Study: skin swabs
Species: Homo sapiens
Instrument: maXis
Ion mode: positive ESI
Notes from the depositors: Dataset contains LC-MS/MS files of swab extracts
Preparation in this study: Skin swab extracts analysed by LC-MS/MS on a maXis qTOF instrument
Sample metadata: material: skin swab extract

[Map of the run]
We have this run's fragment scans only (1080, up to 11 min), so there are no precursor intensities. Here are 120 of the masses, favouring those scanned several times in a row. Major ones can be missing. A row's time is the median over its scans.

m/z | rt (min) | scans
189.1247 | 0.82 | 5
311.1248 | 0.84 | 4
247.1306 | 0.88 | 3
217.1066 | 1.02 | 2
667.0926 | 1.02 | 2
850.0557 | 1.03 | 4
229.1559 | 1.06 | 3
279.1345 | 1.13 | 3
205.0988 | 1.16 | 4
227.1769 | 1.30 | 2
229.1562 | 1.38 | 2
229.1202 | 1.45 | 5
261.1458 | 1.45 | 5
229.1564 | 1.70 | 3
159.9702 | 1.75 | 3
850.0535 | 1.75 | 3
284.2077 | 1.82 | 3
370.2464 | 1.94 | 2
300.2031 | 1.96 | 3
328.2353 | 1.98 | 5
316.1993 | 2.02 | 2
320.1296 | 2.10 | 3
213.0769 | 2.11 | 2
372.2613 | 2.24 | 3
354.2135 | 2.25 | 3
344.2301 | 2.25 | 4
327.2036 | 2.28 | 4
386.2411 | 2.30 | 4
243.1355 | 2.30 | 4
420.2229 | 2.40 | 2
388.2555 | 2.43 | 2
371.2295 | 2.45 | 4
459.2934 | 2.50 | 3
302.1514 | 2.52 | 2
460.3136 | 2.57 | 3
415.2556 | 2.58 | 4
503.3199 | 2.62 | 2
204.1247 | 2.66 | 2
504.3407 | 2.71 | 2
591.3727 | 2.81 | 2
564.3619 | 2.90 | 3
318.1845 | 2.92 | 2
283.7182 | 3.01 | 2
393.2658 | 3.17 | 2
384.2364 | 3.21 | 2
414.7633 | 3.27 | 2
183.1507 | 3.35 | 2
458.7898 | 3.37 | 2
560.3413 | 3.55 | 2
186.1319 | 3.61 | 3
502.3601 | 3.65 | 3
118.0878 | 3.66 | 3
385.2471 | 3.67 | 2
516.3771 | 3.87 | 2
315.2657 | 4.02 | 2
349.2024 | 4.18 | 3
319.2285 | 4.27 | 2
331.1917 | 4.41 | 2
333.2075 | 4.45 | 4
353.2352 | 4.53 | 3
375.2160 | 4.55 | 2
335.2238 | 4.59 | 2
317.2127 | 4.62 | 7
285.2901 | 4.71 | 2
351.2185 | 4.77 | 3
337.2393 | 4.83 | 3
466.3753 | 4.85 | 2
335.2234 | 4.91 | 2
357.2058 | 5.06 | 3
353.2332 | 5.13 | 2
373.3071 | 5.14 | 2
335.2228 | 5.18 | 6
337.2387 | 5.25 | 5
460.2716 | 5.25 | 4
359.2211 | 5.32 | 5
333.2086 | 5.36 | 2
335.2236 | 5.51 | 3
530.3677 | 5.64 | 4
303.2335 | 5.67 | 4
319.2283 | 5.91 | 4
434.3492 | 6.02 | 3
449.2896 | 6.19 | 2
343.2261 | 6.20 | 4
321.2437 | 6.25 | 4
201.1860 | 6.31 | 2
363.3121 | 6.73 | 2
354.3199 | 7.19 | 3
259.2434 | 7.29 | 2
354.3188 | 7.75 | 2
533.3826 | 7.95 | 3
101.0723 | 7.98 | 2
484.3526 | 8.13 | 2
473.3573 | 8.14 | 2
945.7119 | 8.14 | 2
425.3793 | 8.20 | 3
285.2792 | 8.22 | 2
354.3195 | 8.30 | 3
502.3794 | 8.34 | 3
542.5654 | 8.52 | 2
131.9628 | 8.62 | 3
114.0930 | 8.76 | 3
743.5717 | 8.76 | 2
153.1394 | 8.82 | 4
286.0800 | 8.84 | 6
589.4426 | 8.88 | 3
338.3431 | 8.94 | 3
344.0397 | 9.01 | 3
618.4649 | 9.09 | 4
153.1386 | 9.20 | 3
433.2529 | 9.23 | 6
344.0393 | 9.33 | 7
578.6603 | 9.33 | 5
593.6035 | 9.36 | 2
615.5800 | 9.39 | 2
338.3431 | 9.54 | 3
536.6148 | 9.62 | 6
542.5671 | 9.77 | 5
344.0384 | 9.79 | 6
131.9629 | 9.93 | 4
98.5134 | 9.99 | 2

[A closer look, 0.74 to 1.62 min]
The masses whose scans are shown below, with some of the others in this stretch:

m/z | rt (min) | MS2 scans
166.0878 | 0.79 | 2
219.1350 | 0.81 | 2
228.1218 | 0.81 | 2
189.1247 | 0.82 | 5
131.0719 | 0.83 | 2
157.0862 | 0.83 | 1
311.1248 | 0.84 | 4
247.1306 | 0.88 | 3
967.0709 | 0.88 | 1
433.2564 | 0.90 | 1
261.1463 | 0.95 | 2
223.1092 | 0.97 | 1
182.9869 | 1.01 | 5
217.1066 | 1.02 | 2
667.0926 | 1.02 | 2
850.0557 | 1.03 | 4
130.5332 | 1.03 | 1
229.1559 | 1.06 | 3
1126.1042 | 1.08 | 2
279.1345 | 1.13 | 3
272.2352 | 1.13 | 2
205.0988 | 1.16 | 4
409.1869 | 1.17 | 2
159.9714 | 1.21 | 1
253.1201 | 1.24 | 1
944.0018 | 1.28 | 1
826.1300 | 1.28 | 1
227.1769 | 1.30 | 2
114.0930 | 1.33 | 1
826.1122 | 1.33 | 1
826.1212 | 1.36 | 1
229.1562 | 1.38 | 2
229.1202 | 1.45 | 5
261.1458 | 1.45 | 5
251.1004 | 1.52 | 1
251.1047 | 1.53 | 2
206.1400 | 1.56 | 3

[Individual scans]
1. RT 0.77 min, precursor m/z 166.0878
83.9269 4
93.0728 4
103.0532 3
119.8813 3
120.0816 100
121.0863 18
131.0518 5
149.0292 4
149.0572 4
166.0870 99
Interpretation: Best ion formula, uncertain: C9H12NO2+. A better scan would help confirm this.
Peaks:
166.0870 precursor
120.0816 C8H10N+

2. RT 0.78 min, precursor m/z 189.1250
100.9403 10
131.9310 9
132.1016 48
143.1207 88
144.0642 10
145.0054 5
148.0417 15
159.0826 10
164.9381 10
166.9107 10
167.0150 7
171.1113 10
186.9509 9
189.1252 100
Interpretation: Ion formula C8H17N2O3+; adduct and structure open. A better scan would help confirm this.

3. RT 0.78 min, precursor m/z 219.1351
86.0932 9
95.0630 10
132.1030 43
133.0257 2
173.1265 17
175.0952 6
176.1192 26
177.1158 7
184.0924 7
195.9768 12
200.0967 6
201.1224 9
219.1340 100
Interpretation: Likely Serylleucine, CC(C)CC(NC(=O)C(N)CO)C(=O)O or a close isomer (C9H18N2O4, [M+H]+).

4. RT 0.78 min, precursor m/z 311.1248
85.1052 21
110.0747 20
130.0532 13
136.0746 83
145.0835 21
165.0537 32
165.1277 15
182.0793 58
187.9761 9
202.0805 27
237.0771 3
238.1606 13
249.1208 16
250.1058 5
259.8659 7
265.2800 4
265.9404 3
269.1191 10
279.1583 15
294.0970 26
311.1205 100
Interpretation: [M+H]+ of C14H18N2O6; best candidate, uncertain: Glutamyltyrosine, NC(CCC(=O)NC(Cc1ccc(O)cc1)C(=O)O)C(=O)O.
Candidates for C14H18N2O6 [M+H]+, with the chance of each:
Glutamyltyrosine, NC(CCC(=O)NC(Cc1ccc(O)cc1)C(=O)O)C(=O)O, p=56%
alpha-Glutamyl-Tyrosine, NC(CCC(=O)O)C(=O)NC(Cc1ccc(O)cc1)C(=O)O, p=8%
NC(CCC(=O)NC(Cc1cccc(O)c1)C(=O)O)C(=O)O (in silico), p=4%
something else, p=32%
Peaks:
311.1205 precursor
294.0970 C14H16NO6+
250.1058 C13H16NO4+
237.0771 C12H13O5+
182.0793 C9H12NO3+
165.1277 C11H17O+
165.0537 C9H9O3+
136.0746 C8H10NO+

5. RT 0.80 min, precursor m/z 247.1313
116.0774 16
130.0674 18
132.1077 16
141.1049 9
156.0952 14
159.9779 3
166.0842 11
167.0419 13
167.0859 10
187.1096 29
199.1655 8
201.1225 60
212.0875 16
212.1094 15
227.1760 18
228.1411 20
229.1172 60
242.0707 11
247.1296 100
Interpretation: Ion formula C10H19N2O5+; adduct and structure open. A better scan would help confirm this.

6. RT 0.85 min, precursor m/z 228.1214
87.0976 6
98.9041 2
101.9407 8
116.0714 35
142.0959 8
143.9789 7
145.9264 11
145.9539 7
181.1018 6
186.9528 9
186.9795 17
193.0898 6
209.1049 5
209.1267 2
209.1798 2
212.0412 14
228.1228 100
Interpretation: Ion formula C9H19NNaO4+; adduct and structure open. Another ion of the same compound would help confirm this.

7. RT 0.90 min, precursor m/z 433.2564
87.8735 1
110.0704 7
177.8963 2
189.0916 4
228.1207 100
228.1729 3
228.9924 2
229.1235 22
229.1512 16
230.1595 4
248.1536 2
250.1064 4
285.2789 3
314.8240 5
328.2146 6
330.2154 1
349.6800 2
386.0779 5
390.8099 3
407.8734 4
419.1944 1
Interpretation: Best ion formula, uncertain: C18H38N2NaO8+. Another ion of the same compound would help confirm this.
Peaks:
328.2146 C17H30NO5+
229.1512 C9H22N2NaO3+

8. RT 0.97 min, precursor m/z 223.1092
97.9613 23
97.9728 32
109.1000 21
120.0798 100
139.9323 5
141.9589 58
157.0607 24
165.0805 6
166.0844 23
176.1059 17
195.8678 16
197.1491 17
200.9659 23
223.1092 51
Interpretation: Ion formula C11H15N2O3+; adduct and structure open. A better scan would help confirm this.

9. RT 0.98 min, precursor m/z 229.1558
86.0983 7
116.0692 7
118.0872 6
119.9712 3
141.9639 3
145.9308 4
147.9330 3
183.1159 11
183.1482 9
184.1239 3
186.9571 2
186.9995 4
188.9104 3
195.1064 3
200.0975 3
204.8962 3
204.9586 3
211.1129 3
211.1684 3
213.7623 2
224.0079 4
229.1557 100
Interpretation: Best ion formula, uncertain: C11H21N2O3+. A better scan would help confirm this.

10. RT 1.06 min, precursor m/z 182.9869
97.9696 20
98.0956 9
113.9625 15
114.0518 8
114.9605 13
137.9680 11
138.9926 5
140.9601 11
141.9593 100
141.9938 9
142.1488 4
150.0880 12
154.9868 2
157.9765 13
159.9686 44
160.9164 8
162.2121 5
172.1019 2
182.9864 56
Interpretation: Reads as inorganic or metal-containing ion.

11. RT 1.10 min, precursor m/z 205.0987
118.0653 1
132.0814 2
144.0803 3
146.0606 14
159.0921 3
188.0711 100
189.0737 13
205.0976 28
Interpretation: Likely Tryptophan, NC(Cc1c[nH]c2ccccc12)C(=O)O (C11H12N2O2, [M+H]+).
Candidates for C11H12N2O2 [M+H]+, with the chance of each:
Tryptophan, NC(Cc1c[nH]c2ccccc12)C(=O)O, p=83%
something else, p=17%
Peaks:
205.0976 precursor
188.0711 C11H10NO2+
146.0606 C9H8NO+

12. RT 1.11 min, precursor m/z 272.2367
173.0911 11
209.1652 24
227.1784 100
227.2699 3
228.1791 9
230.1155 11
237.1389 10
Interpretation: Mass differences fit C2H7N to 227.1784. Tentative formulas, best first: C19H30N+, score 0.20. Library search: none.

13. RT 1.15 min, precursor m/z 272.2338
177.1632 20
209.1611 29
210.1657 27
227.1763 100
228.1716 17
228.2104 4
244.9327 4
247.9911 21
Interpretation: Mass differences fit C2H7N to 227.1763. Tentative formulas, best first: C14H30N3O2+, score 0.09. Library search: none.

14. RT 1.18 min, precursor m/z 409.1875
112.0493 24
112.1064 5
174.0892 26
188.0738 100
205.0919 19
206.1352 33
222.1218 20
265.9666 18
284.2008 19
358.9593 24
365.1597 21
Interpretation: Best ion formula, uncertain: C22H25N4O4+. A better scan would help confirm this. Some main peaks are unassigned, so the spectrum may be mixed.

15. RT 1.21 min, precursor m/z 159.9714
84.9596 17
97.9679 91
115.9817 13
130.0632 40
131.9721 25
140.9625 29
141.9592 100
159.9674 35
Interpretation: Reads as inorganic or metal-containing ion.

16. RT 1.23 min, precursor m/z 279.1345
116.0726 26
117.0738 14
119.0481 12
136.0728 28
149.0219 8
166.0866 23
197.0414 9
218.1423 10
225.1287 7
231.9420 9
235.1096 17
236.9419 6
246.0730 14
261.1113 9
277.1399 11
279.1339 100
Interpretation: Best ion formula, uncertain: C14H19N2O4+. A better scan would help confirm this.

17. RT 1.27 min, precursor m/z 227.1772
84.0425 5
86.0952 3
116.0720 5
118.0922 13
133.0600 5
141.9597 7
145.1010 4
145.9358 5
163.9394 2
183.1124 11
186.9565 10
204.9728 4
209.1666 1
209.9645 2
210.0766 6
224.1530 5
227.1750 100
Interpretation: Best ion formula, uncertain: C12H23N2O2+. A better scan would help confirm this.

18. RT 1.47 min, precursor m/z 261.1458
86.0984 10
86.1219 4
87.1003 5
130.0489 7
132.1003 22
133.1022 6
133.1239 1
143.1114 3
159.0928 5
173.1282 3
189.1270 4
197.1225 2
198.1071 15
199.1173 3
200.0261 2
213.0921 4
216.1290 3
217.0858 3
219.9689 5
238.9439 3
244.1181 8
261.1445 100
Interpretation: Tentatively gamma-Glutamylleucine, CC(C)CC(NC(=O)CCC(N)C(=O)O)C(=O)O or a related isomer (C11H20N2O5, [M+H]+).

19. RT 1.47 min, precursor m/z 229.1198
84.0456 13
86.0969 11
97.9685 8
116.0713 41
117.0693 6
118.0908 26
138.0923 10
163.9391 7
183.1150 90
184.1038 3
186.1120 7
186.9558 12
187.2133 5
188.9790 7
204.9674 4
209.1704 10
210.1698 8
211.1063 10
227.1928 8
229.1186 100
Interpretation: Ion formula C10H17N2O4+; adduct and structure open. A better scan would help confirm this.

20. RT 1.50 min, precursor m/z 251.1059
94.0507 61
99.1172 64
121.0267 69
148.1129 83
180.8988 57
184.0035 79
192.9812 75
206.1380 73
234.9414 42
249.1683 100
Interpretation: Best ion formula, uncertain: C15H16NaO2+. Another ion of the same compound would help confirm this. Some main peaks are unassigned, so the spectrum may be mixed.

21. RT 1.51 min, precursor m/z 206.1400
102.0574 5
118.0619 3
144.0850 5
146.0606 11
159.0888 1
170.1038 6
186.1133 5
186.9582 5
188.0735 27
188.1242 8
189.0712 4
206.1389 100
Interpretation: Best ion formula, uncertain: C9H20NO4+.

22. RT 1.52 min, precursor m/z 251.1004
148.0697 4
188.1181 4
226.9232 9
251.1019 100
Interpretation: Best ion formula, uncertain: C10H16N2NaO4+. Another ion of the same compound would help confirm this.

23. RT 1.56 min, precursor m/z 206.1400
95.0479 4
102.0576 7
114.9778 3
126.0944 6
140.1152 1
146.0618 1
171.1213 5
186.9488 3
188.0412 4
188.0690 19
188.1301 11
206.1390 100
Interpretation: Ion formula C9H20NO4+; adduct and structure open. A better scan would help confirm this.

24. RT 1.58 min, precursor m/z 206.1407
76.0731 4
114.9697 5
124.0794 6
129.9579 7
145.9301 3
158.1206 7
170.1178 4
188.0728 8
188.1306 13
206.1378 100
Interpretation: Best ion formula, uncertain: C9H20NO4+. A better scan would help confirm this.

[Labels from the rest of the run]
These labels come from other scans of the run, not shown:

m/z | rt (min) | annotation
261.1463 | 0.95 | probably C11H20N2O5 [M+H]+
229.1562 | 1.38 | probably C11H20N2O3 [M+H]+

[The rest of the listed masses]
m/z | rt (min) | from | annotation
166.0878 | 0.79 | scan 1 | tentatively C9H12NO2+
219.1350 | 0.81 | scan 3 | likely Serylleucine or an isomer, C9H18N2O4 [M+H]+
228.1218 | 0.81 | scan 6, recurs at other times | probably C9H19NNaO4+ (perhaps background, or a peak's tail)
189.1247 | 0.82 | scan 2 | probably C8H17N2O3+
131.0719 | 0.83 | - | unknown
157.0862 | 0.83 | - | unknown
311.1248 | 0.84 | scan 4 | tentatively Glutamyltyrosine, C14H18N2O6 [M+H]+
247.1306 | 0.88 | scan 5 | probably C10H19N2O5+
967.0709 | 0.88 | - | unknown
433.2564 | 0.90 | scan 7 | tentatively C18H38N2NaO8+
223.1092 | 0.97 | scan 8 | probably C11H15N2O3+
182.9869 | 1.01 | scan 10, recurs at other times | probably an inorganic or metal-containing ion (perhaps background, or a peak's tail)
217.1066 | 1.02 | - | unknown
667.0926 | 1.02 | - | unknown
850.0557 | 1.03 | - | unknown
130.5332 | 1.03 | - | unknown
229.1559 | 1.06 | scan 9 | tentatively C11H21N2O3+
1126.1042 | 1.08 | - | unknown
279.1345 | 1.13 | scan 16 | tentatively C14H19N2O4+
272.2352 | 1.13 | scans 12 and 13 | unknown
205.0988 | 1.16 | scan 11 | likely Tryptophan, C11H12N2O2 [M+H]+
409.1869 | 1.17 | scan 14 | tentatively C22H25N4O4+ (the spectrum may be mixed)
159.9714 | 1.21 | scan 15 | probably an inorganic or metal-containing ion
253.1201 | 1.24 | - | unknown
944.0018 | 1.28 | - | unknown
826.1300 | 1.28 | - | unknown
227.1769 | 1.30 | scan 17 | tentatively C12H23N2O2+
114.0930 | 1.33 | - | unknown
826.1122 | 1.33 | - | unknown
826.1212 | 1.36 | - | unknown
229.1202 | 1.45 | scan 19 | probably C10H17N2O4+
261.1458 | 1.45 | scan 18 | tentatively gamma-Glutamylleucine or an isomer, C11H20N2O5 [M+H]+
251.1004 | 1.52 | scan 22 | tentatively C10H16N2NaO4+
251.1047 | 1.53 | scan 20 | tentatively C15H16NaO2+ (the spectrum may be mixed)
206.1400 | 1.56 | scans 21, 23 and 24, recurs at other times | tentatively C9H20NO4+ (perhaps background, or a peak's tail)